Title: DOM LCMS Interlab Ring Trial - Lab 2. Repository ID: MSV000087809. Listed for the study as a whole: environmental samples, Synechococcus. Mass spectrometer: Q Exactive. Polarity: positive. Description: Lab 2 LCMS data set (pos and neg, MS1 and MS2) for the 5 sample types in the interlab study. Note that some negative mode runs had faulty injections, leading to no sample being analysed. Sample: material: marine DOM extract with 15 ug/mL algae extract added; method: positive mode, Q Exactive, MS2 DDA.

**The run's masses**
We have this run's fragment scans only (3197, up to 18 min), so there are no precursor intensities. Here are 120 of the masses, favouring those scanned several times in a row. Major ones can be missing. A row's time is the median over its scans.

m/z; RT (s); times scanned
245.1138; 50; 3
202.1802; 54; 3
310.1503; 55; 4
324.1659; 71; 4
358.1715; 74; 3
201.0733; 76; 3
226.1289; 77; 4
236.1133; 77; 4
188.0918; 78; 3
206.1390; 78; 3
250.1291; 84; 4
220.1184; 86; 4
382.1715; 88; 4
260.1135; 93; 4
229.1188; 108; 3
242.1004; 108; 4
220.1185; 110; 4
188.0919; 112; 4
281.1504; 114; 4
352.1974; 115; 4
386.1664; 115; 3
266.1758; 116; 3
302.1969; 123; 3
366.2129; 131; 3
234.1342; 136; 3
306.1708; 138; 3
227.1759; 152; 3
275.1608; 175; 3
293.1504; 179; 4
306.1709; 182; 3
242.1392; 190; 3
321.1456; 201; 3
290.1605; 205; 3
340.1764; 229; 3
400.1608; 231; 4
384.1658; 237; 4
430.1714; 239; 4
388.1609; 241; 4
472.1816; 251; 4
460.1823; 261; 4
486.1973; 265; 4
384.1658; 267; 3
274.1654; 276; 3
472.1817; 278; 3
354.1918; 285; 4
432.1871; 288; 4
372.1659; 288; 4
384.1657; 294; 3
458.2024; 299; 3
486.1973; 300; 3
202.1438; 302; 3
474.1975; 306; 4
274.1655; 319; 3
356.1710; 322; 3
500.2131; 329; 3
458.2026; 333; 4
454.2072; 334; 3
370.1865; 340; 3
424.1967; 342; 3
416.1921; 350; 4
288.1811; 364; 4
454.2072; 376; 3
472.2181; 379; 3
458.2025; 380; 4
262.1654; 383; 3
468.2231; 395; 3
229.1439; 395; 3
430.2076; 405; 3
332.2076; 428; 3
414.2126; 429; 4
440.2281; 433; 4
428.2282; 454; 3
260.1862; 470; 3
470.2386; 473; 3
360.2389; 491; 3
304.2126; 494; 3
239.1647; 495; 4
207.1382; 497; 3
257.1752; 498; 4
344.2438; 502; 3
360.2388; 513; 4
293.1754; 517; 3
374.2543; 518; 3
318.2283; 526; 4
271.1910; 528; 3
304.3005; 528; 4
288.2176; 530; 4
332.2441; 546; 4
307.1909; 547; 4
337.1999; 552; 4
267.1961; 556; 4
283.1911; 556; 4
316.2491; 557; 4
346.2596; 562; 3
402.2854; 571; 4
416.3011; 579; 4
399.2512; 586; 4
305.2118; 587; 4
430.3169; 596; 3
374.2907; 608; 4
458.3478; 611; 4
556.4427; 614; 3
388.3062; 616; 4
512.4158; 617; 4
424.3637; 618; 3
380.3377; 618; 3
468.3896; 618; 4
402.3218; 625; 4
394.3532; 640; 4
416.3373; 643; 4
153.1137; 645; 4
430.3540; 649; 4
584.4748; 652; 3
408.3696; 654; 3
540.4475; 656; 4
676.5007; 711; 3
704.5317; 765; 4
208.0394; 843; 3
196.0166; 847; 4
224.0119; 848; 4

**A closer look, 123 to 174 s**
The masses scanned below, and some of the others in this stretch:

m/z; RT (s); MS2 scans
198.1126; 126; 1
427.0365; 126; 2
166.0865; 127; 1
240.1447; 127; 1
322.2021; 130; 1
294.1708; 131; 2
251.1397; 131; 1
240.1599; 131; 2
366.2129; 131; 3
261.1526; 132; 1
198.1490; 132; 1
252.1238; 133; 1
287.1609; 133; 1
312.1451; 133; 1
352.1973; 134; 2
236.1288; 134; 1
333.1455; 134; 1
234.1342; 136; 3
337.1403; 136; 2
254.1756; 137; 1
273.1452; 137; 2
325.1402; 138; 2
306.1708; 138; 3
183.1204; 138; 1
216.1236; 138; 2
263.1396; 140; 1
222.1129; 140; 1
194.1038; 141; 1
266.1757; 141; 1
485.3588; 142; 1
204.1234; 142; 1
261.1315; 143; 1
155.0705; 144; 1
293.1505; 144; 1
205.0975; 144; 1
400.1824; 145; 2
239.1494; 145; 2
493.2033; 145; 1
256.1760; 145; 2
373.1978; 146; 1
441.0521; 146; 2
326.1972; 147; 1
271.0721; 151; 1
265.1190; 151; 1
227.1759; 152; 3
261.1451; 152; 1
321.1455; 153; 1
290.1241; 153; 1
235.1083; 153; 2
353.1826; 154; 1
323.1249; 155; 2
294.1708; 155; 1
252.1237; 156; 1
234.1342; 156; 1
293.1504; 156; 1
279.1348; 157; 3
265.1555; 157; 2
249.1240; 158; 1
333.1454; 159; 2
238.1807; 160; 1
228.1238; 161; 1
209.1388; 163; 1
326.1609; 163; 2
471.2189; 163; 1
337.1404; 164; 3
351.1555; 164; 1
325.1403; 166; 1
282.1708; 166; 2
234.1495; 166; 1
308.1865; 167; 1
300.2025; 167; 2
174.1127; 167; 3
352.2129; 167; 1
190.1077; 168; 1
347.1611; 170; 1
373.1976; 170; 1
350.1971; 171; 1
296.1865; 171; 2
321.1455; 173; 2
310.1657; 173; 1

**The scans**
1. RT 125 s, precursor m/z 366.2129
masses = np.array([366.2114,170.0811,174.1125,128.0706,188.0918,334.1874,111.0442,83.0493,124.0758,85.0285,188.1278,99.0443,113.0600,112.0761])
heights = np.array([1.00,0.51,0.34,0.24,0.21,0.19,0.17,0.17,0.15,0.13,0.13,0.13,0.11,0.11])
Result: Ion C16H32NO8+, likely [M+H]+ of C16H31NO8; structure open.
Peak formulas, by exact mass: 83.0493: C5H7O+; 85.0285: C4H5O2+; 99.0443: C5H7O2+; 111.0442: C6H7O2+; 112.0761: C6H10NO+; 113.0600: C6H9O2+; 124.0758: C7H10NO+; 128.0706: C6H10NO2+; 170.0811: C8H12NO3+; 174.1125: C8H16NO3+; 188.0918: C8H14NO4+; 188.1278: C9H18NO3+; 334.1874: C15H28NO7+ (loss of CH4O); 366.2114: C16H32NO8+ precursor

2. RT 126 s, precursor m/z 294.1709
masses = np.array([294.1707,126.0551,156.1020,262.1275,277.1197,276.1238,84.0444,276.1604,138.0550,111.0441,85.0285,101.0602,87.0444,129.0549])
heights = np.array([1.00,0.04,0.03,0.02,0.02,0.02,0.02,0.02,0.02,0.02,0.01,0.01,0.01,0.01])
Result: Ion formula probably C16H24NO4+.
Peak formulas, by exact mass: 84.0444: C4H6NO+; 85.0285: C4H5O2+; 87.0444: C4H7O2+; 101.0602: C5H9O2+; 111.0441: C6H7O2+; 126.0551: C6H8NO2+; 129.0549: C6H9O3+; 138.0550: C7H8NO2+; 156.1020: C8H14NO2+; 276.1604: C16H22NO3+ (loss of H2O); 294.1707: C16H24NO4+ precursor

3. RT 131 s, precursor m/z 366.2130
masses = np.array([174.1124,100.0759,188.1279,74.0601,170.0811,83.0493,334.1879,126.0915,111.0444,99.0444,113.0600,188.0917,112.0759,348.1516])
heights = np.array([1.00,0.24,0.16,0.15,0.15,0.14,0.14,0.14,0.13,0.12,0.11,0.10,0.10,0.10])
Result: Ion C16H32NO8+, likely [M+H]+ of C16H31NO8; structure open. Class: Organooxygen compounds.
Peak formulas, by exact mass: 74.0601: C3H8NO+; 83.0493: C5H7O+; 99.0444: C5H7O2+; 100.0759: C5H10NO+; 111.0444: C6H7O2+; 112.0759: C6H10NO+; 113.0600: C6H9O2+; 126.0915: C7H12NO+; 170.0811: C8H12NO3+; 174.1124: C8H16NO3+; 188.0917: C8H14NO4+; 188.1279: C9H18NO3+; 334.1879: C15H28NO7+ (loss of CH4O)

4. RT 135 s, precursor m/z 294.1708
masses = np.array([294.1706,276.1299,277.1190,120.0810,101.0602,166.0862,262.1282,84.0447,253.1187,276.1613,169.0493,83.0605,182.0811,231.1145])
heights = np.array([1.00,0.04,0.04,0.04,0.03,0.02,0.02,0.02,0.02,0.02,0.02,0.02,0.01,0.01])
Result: Ion formula probably C16H24NO4+.
Peak formulas, by exact mass: 84.0447: C4H6NO+; 101.0602: C5H9O2+; 120.0810: C8H10N+; 166.0862: C9H12NO2+; 169.0493: C8H9O4+; 182.0811: C9H12NO3+; 294.1706: C16H24NO4+ precursor

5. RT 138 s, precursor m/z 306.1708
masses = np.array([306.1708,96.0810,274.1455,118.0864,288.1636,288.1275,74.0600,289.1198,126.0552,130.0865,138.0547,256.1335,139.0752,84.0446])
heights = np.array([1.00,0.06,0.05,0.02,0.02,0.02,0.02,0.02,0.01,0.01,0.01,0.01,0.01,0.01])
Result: Ion C17H24NO4+, likely [M+H]+ of C17H23NO4; structure open.
Peak formulas, by exact mass: 74.0600: C3H8NO+; 84.0446: C4H6NO+; 96.0810: C6H10N+; 118.0864: C5H12NO2+; 126.0552: C6H8NO2+; 130.0865: C6H12NO2+; 138.0547: C7H8NO2+; 139.0752: C8H11O2+; 256.1335: C16H18NO2+; 306.1708: C17H24NO4+ precursor
Ranked candidates for C17H23NO4 [M+H]+: COC1CC=C2CCN3CCCC4(O)COC(=O)C=C4C23C1, p=0.41; COC1CC=C2CCN3CCCC4(CO)OC(=O)C=C4C23C1, p=0.06; something else, p=0.53

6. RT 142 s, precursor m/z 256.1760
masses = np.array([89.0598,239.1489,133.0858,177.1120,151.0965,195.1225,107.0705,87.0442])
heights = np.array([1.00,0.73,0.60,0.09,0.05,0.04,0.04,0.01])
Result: pentaethylene glycol, OCCOCCOCCOCCOCCO; C10H22O6, [M+NH4]+. No standard was run. Class: Organooxygen compounds.
Peak formulas, by exact mass: 89.0598: C4H9O2+ (*CCOCCO); 133.0858: C6H13O3+ (*CCOCCOCCO); 151.0965: C6H15O4+ (*OCCOCCOCCO); 177.1120: C8H17O4+ (*CCOCCOCCOCCO); 239.1489: C10H23O6+ (loss of NH3)
Ranked candidates for C10H22O6 [M+NH4]+: pentaethylene glycol, OCCOCCOCCOCCOCCO, p=0.91; something else, p=0.09

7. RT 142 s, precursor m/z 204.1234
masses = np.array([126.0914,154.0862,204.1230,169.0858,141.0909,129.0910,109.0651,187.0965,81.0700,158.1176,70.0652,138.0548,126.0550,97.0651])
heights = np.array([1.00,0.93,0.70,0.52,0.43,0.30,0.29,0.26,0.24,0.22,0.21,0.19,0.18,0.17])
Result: The ion is C9H18NO4+.
Peak formulas, by exact mass: 81.0700: C6H9+; 97.0651: C6H9O+; 109.0651: C7H9O+; 129.0910: C7H13O2+ (loss of C2H5NO2); 141.0909: C8H13O2+ (loss of CH5NO2); 154.0862: C8H12NO2+; 158.1176: C8H16NO2+ (loss of CH2O2); 169.0858: C9H13O3+ (loss of H2O + NH3); 187.0965: C9H15O4+ (loss of NH3); 204.1230: C9H18NO4+ precursor

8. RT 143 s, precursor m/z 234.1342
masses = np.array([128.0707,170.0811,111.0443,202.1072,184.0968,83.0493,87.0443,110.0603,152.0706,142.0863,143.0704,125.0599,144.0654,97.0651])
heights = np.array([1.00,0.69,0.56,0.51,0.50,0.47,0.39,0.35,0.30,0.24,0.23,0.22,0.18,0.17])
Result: Ion C10H20NO5+, likely [M+H]+ of C10H19NO5; structure open.
Peak formulas, by exact mass: 83.0493: C5H7O+; 87.0443: C4H7O2+; 97.0651: C6H9O+; 110.0603: C6H8NO+; 111.0443: C6H7O2+; 125.0599: C7H9O2+; 128.0707: C6H10NO2+; 142.0863: C7H12NO2+ (loss of C3H8O3); 143.0704: C7H11O3+ (loss of C3H9NO2); 144.0654: C6H10NO3+ (loss of C4H10O2); 152.0706: C8H10NO2+; 170.0811: C8H12NO3+; 184.0968: C9H14NO3+; 202.1072: C9H16NO4+ (loss of CH4O)

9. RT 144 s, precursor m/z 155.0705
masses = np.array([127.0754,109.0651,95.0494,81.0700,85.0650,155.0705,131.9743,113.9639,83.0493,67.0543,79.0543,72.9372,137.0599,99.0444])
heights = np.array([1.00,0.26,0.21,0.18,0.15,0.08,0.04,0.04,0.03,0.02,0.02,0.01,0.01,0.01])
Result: The ion is C8H11O3+.
Peak formulas, by exact mass: 81.0700: C6H9+ (loss of C2H2O3); 85.0650: C5H9O+ (loss of C3H2O2); 95.0494: C6H7O+ (loss of C2H4O2); 109.0651: C7H9O+ (loss of CH2O2); 127.0754: C7H11O2+ (loss of CO); 155.0705: C8H11O3+ precursor

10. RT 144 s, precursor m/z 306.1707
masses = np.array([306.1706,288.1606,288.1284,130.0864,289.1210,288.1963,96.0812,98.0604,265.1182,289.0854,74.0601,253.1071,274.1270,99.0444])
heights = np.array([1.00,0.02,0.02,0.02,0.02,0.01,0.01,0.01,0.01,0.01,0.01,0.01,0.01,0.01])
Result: The ion is C17H24NO4+.
Peak formulas, by exact mass: 74.0601: C3H8NO+; 96.0812: C6H10N+; 98.0604: C5H8NO+; 99.0444: C5H7O2+; 130.0864: C6H12NO2+; 288.1606: C17H22NO3+ (loss of H2O); 306.1706: C17H24NO4+ precursor

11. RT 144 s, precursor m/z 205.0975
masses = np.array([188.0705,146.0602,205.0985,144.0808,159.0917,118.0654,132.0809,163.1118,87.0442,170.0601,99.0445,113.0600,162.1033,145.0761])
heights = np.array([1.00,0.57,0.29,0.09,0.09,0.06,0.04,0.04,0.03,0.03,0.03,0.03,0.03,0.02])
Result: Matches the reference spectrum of Tryptophan. Formula C11H12N2O2, ion [M+H]+, structure NC(Cc1c[nH]c2ccccc12)C(=O)O. The isomer O=C(O)CNCc1c[nH]c2ccccc12 fits about as well. (Organoheterocyclic compounds > Indoles and derivatives).
Peak formulas, by exact mass: 118.0654: C8H8N+ (loss of C3H5NO2); 132.0809: C9H10N+ (loss of C2H3NO2); 144.0808: C10H10N+ (loss of CH3NO2); 146.0602: C9H8NO+ (loss of C2H5NO); 159.0917: C10H11N2+ (loss of CH2O2); 170.0601: C11H8NO+ (loss of H2O + NH3); 188.0705: C11H10NO2+ (loss of NH3); 205.0985: C11H13N2O2+ precursor

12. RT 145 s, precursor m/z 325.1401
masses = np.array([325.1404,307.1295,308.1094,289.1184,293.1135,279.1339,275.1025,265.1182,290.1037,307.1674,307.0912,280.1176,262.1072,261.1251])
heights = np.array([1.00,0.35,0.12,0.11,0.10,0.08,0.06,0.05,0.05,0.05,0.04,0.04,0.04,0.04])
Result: The ion is C15H21N2O6+.
Peak formulas, by exact mass: 262.1072: C14H16NO4+ (loss of CH5NO2); 265.1182: C13H17N2O4+ (loss of C2H4O2); 275.1025: C14H15N2O4+; 279.1339: C14H19N2O4+ (loss of CH2O2); 280.1176: C14H18NO5+ (loss of CH3NO); 289.1184: C15H17N2O4+ (loss of 2 H2O); 290.1037: C15H16NO5+ (loss of H2O + NH3); 293.1135: C14H17N2O5+ (loss of CH4O); 307.1295: C15H19N2O5+ (loss of H2O); 325.1404: C15H21N2O6+ precursor

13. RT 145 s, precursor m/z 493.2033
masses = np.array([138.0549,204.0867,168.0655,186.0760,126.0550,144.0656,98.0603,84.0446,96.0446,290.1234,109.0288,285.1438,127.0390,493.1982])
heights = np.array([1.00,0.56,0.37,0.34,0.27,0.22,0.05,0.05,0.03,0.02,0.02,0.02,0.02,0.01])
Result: The ion is C20H33N2O12+. Class: Organooxygen compounds.
Peak formulas, by exact mass: 84.0446: C4H6NO+; 98.0603: C5H8NO+; 126.0550: C6H8NO2+; 138.0549: C7H8NO2+; 144.0656: C6H10NO3+; 168.0655: C8H10NO3+; 186.0760: C8H12NO4+; 204.0867: C8H14NO5+; 493.1982: C20H33N2O12+ precursor

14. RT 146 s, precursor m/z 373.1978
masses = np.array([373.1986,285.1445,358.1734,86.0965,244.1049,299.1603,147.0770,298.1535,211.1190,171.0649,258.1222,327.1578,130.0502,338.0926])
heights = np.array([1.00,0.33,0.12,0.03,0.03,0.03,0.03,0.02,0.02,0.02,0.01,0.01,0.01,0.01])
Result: Ion C17H29N2O7+, likely [M+H]+ of C17H28N2O7; structure open. Class: Carboxylic acids and derivatives.
Peak formulas, by exact mass: 86.0965: C5H12N+; 147.0770: C5H11N2O3+; 171.0649: C8H11O4+; 285.1445: C13H21N2O5+ (loss of C4H8O2); 299.1603: C14H23N2O5+ (loss of C3H6O2); 358.1734: C16H26N2O7+•; 373.1986: C17H29N2O7+ precursor

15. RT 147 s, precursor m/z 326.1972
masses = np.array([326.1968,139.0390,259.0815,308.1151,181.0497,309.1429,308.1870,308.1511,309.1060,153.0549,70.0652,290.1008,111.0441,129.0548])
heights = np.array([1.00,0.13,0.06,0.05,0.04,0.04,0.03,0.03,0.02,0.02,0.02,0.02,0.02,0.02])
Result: Ion formula probably C17H28NO5+.
Peak formulas, by exact mass: 70.0652: C4H8N+; 111.0441: C6H7O2+; 129.0548: C6H9O3+; 139.0390: C7H7O3+; 153.0549: C8H9O3+; 181.0497: C9H9O4+; 308.1870: C17H26NO4+ (loss of H2O); 326.1968: C17H28NO5+ precursor

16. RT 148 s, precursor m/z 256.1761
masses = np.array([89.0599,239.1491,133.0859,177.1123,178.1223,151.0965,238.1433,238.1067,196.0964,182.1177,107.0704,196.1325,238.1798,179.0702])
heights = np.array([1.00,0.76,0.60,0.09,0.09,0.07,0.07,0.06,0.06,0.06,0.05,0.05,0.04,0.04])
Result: Likely pentaethylene glycol, OCCOCCOCCOCCOCCO (C10H22O6, [M+NH4]+). Class: Organooxygen compounds.
Peak formulas, by exact mass: 89.0599: C4H9O2+ (*CCOCCO); 107.0704: C4H11O3+ (*OCCOCCO); 133.0859: C6H13O3+ (*CCOCCOCCO); 151.0965: C6H15O4+ (*OCCOCCOCCO); 177.1123: C8H17O4+ (*CCOCCOCCOCCO); 239.1491: C10H23O6+ (loss of NH3)
Ranked candidates for C10H22O6 [M+NH4]+: pentaethylene glycol, OCCOCCOCCOCCOCCO, p=0.89; something else, p=0.11

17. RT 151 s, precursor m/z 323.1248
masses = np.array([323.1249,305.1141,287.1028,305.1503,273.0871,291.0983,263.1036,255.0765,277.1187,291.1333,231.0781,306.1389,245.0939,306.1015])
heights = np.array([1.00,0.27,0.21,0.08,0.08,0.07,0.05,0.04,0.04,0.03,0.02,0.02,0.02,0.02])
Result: Ion C15H19N2O6+, likely [M+H]+ of C15H18N2O6; structure open.
Peak formulas, by exact mass: 255.0765: C14H11N2O3+; 263.1036: C13H15N2O4+ (loss of C2H4O2); 273.0871: C14H13N2O4+; 277.1187: C14H17N2O4+ (loss of CH2O2); 287.1028: C15H15N2O4+ (loss of 2 H2O); 291.0983: C14H15N2O5+ (loss of CH4O); 305.1141: C15H17N2O5+ (loss of H2O); 323.1249: C15H19N2O6+ precursor

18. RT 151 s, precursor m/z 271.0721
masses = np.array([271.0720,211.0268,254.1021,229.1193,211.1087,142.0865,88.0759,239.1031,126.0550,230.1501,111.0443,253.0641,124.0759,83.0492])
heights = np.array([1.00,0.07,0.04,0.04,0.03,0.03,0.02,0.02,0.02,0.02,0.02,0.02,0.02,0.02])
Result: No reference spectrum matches. No formula scored well. Fragments with one fitting formula: 111.0443 C6H7O2+, 88.0759 C4H10NO+, 83.0492 C5H7O+.

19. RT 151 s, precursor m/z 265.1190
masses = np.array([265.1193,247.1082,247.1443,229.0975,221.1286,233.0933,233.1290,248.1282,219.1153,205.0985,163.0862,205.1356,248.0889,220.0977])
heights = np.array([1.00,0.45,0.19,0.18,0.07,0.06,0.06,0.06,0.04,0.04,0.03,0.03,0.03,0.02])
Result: Ion formula probably C13H17N2O4+.
Peak formulas, by exact mass: 163.0862: C9H11N2O+; 220.0977: C12H14NO3+ (loss of CH3NO); 221.1286: C12H17N2O2+ (loss of CO2); 229.0975: C13H13N2O2+ (loss of 2 H2O); 233.0933: C12H13N2O3+ (loss of CH4O); 247.1082: C13H15N2O3+ (loss of H2O); 265.1193: C13H17N2O4+ precursor

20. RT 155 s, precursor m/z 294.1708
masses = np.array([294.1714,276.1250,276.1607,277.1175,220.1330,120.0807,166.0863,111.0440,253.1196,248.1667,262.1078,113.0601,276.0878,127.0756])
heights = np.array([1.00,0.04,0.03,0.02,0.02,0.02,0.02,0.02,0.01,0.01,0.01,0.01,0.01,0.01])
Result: Ion formula probably C16H24NO4+.
Peak formulas, by exact mass: 111.0440: C6H7O2+; 113.0601: C6H9O2+; 120.0807: C8H10N+; 127.0756: C7H11O2+; 166.0863: C9H12NO2+; 220.1330: C13H18NO2+ (loss of C3H6O2); 276.1607: C16H22NO3+ (loss of H2O); 294.1714: C16H24NO4+ precursor

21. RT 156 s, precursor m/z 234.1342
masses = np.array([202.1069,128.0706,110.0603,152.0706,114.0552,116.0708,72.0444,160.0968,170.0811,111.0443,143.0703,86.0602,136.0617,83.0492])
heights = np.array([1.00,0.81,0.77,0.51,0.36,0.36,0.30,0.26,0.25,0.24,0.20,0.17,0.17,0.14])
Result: [M+H]+ of C10H19NO5; a weak lead is N-(4-hydroxy-5,6-dimethoxy-2-methyloxan-3-yl)acetamide, COC1OC(C)C(NC(C)=O)C(O)C1OC or something close to it. Class: Organooxygen compounds.
Peak formulas, by exact mass: 72.0444: C3H6NO+; 83.0492: C5H7O+; 86.0602: C4H8NO+; 110.0603: C6H8NO+; 111.0443: C6H7O2+; 114.0552: C5H8NO2+; 116.0708: C5H10NO2+; 128.0706: C6H10NO2+; 143.0703: C7H11O3+ (loss of C3H9NO2); 152.0706: C8H10NO2+; 160.0968: C7H14NO3+ (loss of C3H6O2); 170.0811: C8H12NO3+; 202.1069: C9H16NO4+ (loss of CH4O)

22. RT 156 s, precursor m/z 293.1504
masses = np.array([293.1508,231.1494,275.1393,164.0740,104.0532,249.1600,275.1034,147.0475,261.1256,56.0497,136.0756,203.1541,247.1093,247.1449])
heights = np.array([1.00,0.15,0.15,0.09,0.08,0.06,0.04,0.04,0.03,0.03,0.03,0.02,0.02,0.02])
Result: Ion formula probably C15H21N2O4+.
Peak formulas, by exact mass: 56.0497: C3H6N+; 136.0756: C8H10NO+; 203.1541: C13H19N2+ (loss of C2H2O4); 231.1494: C14H19N2O+ (loss of CH2O3); 247.1449: C14H19N2O2+ (loss of CH2O2); 249.1600: C14H21N2O2+ (loss of CO2); 275.1393: C15H19N2O3+ (loss of H2O); 293.1508: C15H21N2O4+ precursor

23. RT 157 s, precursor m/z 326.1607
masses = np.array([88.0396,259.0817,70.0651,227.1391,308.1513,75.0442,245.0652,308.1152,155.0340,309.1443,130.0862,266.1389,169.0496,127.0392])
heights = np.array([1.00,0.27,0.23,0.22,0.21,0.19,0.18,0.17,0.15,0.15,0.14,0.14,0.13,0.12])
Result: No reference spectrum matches. Candidate ion formulas, none certain: C16H24NO6+ 0.73. The first would be C16H23NO6 as [M+H]+. Assuming C16H24NO6+: assigned ions: 266.1389 C14H20NO4+, 169.0496 C8H9O4+, 155.0340 C7H7O4+, 130.0862 C6H12NO2+, 127.0392 C6H7O3+, 88.0396 C3H6NO2+, 75.0442 C3H7O2+, 70.0651 C4H8N+. Neutral losses: C2H4O2 to 266.1389.

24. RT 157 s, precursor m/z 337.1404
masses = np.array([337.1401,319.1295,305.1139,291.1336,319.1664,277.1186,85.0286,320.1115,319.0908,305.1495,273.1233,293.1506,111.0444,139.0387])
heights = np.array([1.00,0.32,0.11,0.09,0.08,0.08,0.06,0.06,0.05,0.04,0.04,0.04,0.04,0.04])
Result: Ion formula probably C16H21N2O6+.
Peak formulas, by exact mass: 85.0286: C4H5O2+; 111.0444: C6H7O2+; 139.0387: C7H7O3+; 273.1233: C15H17N2O3+ (loss of CH2O2 + H2O); 277.1186: C14H17N2O4+ (loss of C2H4O2); 291.1336: C15H19N2O4+ (loss of CH2O2); 293.1506: C15H21N2O4+ (loss of CO2); 305.1139: C15H17N2O5+ (loss of CH4O); 319.1295: C16H19N2O5+ (loss of H2O); 337.1401: C16H21N2O6+ precursor

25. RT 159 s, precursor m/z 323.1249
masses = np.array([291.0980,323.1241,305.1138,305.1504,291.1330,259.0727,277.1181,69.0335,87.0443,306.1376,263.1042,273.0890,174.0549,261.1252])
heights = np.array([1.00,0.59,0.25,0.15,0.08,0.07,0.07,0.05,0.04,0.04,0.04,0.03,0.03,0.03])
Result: Ion formula probably C15H19N2O6+.
Peak formulas, by exact mass: 69.0335: C4H5O+; 87.0443: C4H7O2+; 259.0727: C13H11N2O4+; 277.1181: C14H17N2O4+ (loss of CH2O2); 291.0980: C14H15N2O5+ (loss of CH4O); 305.1138: C15H17N2O5+ (loss of H2O); 323.1241: C15H19N2O6+ precursor

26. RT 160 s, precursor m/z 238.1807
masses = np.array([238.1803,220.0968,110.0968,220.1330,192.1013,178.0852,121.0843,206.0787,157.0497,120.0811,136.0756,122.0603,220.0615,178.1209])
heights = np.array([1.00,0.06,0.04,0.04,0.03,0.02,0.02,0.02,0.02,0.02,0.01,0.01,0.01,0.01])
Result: Ion formula probably C14H24NO2+. The call may need more than this one scan.

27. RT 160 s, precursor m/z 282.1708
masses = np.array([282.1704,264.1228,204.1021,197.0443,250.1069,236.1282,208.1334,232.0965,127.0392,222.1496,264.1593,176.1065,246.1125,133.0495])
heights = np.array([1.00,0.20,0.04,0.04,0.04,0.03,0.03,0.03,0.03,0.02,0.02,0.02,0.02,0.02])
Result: Ion C15H24NO4+, likely [M+H]+ of C15H23NO4; structure open.

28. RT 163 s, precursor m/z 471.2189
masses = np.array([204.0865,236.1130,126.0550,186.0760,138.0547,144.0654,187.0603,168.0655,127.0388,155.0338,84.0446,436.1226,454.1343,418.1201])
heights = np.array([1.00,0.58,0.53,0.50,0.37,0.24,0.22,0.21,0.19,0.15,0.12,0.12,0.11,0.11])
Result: Ion formula probably C18H35N2O12+.
Peak formulas, by exact mass: 84.0446: C4H6NO+; 126.0550: C6H8NO2+; 127.0388: C6H7O3+; 138.0547: C7H8NO2+; 144.0654: C6H10NO3+; 155.0338: C7H7O4+; 168.0655: C8H10NO3+; 186.0760: C8H12NO4+; 187.0603: C8H11O5+; 204.0865: C8H14NO5+; 236.1130: C9H18NO6+

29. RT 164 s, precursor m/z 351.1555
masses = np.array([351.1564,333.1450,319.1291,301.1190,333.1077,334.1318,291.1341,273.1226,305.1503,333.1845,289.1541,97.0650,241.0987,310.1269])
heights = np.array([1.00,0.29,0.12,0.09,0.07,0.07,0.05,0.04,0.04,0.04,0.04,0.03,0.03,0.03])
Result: Ion formula probably C17H23N2O6+.
Peak formulas, by exact mass: 97.0650: C6H9O+; 273.1226: C15H17N2O3+ (loss of C2H6O3); 289.1541: C16H21N2O3+ (loss of CH2O3); 291.1341: C15H19N2O4+ (loss of C2H4O2); 301.1190: C16H17N2O4+; 305.1503: C16H21N2O4+ (loss of CH2O2); 319.1291: C16H19N2O5+ (loss of CH4O); 333.1450: C17H21N2O5+ (loss of H2O); 351.1564: C17H23N2O6+ precursor

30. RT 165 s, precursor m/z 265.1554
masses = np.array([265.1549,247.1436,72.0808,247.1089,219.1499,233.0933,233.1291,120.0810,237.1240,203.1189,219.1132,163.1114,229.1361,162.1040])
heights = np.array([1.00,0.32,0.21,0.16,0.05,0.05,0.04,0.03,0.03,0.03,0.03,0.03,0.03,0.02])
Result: Ion C14H21N2O3+, likely [M+H]+ of C14H20N2O3; structure open. Class: Carboxylic acids and derivatives.
Peak formulas, by exact mass: 72.0808: C4H10N+; 120.0810: C8H10N+; 163.1114: C11H15O+; 203.1189: C12H15N2O+ (loss of C2H6O2); 219.1132: C12H15N2O2+ (loss of C2H6O); 219.1499: C13H19N2O+ (loss of CH2O2); 233.1291: C13H17N2O2+ (loss of CH4O); 237.1240: C12H17N2O3+ (loss of C2H4); 247.1436: C14H19N2O2+ (loss of H2O); 265.1549: C14H21N2O3+ precursor

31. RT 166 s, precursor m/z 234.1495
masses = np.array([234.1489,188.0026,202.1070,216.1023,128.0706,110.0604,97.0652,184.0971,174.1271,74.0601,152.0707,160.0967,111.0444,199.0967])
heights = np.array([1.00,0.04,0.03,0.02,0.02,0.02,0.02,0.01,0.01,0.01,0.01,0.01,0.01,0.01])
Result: Ion formula probably C14H20NO2+.
Peak formulas, by exact mass: 74.0601: C3H8NO+; 97.0652: C6H9O+; 110.0604: C6H8NO+; 111.0444: C6H7O2+; 128.0706: C6H10NO2+; 152.0707: C8H10NO2+ (loss of C6H10); 174.1271: C12H16N+ (loss of C2H4O2); 234.1489: C14H20NO2+ precursor

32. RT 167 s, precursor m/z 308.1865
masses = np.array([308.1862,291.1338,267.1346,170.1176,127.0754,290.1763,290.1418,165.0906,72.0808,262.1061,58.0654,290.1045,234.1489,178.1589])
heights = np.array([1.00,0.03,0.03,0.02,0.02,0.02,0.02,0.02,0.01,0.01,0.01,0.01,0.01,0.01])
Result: Ion formula probably C17H26NO4+.
Peak formulas, by exact mass: 58.0654: C3H8N+; 72.0808: C4H10N+; 127.0754: C7H11O2+; 165.0906: C10H13O2+; 170.1176: C9H16NO2+; 178.1589: C12H20N+; 234.1489: C14H20NO2+ (loss of C3H6O2); 290.1763: C17H24NO3+ (loss of H2O); 308.1862: C17H26NO4+ precursor

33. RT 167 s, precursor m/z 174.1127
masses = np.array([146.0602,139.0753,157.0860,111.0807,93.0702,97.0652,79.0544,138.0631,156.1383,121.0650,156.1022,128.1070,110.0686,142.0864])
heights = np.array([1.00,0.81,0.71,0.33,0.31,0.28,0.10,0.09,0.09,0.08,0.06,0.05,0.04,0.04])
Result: Ion C8H16NO3+, likely [M+NH4]+ of C8H12O3; structure open.
Peak formulas, by exact mass: 79.0544: C6H7+; 93.0702: C7H9+; 97.0652: C6H9O+ (loss of C2H7NO2); 111.0807: C7H11O+ (loss of CH5NO2); 121.0650: C8H9O+ (loss of 2 H2O + NH3); 139.0753: C8H11O2+ (loss of H2O + NH3); 156.1022: C8H14NO2+ (loss of H2O); 157.0860: C8H13O3+ (loss of NH3)

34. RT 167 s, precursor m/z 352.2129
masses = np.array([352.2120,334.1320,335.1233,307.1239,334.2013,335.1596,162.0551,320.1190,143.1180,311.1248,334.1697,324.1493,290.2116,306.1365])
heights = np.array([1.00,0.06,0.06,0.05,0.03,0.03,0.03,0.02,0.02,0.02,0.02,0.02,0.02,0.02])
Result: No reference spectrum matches. No formula scored well. Neutral losses: H2O to 334.2013. Fragments with one fitting formula: 143.1180 C7H15N2O+.

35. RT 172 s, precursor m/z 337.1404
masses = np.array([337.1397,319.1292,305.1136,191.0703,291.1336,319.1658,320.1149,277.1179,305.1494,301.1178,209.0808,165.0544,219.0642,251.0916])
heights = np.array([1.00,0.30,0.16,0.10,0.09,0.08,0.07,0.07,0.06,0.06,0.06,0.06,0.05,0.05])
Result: Ion formula probably C16H21N2O6+.
Peak formulas, by exact mass: 165.0544: C9H9O3+; 191.0703: C11H11O3+; 209.0808: C11H13O4+; 251.0916: C13H15O5+ (loss of C3H6N2O); 277.1179: C14H17N2O4+ (loss of C2H4O2); 291.1336: C15H19N2O4+ (loss of CH2O2); 301.1178: C16H17N2O4+ (loss of 2 H2O); 305.1136: C15H17N2O5+ (loss of CH4O); 319.1292: C16H19N2O5+ (loss of H2O); 337.1397: C16H21N2O6+ precursor

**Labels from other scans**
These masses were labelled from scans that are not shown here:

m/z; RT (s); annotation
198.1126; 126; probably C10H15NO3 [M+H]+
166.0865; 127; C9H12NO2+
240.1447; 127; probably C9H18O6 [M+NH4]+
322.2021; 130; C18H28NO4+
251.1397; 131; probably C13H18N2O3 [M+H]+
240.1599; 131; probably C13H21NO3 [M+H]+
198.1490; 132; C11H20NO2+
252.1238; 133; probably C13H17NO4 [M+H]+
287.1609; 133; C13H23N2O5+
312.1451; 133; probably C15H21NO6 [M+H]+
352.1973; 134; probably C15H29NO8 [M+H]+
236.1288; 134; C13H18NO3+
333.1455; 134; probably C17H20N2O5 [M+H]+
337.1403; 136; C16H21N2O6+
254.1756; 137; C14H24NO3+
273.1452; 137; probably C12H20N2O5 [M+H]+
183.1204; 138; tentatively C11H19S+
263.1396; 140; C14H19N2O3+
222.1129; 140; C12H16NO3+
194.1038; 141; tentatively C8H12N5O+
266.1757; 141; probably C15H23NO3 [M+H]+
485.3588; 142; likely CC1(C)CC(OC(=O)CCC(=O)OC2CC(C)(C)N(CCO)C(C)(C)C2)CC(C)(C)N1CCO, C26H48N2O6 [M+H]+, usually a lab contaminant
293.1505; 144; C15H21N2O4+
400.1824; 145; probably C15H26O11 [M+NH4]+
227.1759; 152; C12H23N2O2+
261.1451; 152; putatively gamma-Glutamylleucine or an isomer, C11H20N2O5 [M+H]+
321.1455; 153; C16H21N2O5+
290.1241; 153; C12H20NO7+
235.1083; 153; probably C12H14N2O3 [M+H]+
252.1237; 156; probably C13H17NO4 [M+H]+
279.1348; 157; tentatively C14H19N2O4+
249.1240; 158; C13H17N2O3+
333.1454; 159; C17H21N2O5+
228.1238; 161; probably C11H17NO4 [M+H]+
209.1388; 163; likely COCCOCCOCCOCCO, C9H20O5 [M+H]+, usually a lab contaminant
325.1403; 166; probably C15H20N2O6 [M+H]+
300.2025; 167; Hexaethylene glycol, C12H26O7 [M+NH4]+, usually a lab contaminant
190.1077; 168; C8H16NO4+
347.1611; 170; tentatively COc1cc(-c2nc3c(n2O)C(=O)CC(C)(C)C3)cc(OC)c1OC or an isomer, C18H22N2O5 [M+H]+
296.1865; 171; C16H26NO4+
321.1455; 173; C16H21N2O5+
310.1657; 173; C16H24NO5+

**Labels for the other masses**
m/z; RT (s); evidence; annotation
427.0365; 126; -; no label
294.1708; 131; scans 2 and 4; tentatively C16H24NO4+
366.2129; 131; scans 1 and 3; probably C16H31NO8 [M+H]+
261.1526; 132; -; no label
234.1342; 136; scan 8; probably C10H19NO5 [M+H]+
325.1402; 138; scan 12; C15H21N2O6+
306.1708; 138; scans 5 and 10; probably C17H23NO4 [M+H]+
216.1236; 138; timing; probably [M+H-H2O]+ of the molecule that gives 234.1342 (C10H19NO5)
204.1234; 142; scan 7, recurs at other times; C9H18NO4+ (perhaps background, or a peak's tail)
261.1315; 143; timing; probably [M+Na]+ of the molecule that gives 256.1760 (pentaethylene glycol), usually a lab contaminant
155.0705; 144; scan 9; C8H11O3+
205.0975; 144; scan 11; putatively Tryptophan or an isomer, C11H12N2O2 [M+H]+
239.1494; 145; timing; probably [M+H]+ of the molecule that gives 256.1760 (pentaethylene glycol), usually a lab contaminant
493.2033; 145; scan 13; C20H33N2O12+
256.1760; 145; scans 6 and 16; pentaethylene glycol, C10H22O6 [M+NH4]+, usually a lab contaminant
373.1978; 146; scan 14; probably C17H28N2O7 [M+H]+
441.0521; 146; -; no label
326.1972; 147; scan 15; tentatively C17H28NO5+
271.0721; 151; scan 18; no label
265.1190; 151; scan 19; tentatively C13H17N2O4+
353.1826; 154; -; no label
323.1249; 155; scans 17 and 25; probably C15H18N2O6 [M+H]+
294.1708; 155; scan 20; tentatively C16H24NO4+
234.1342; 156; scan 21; tentatively N-(4-hydroxy-5,6-dimethoxy-2-methyloxan-3-yl)acetamide or an isomer, C10H19NO5 [M+H]+
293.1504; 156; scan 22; tentatively C15H21N2O4+
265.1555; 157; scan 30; probably C14H20N2O3 [M+H]+
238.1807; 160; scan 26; tentatively C14H24NO2+
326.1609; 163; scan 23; no label
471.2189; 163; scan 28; tentatively C18H35N2O12+
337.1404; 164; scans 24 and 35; tentatively C16H21N2O6+
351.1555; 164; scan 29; tentatively C17H23N2O6+
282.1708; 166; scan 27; probably C15H23NO4 [M+H]+
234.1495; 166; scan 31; tentatively C14H20NO2+
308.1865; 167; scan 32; tentatively C17H26NO4+
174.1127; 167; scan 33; probably C8H12O3 [M+NH4]+
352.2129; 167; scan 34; no label
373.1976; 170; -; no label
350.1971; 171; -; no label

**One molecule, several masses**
- At 136 s, 2 masses probably come from one molecule, C10H19NO5: 234.1342 [M+H]+ and 216.1236 [M+H-H2O]+.
- At 145 s, 3 masses probably come from one molecule, pentaethylene glycol (C10H22O6), usually a lab contaminant: 256.1760 [M+NH4]+, 239.1494 [M+H]+ and 261.1315 [M+Na]+.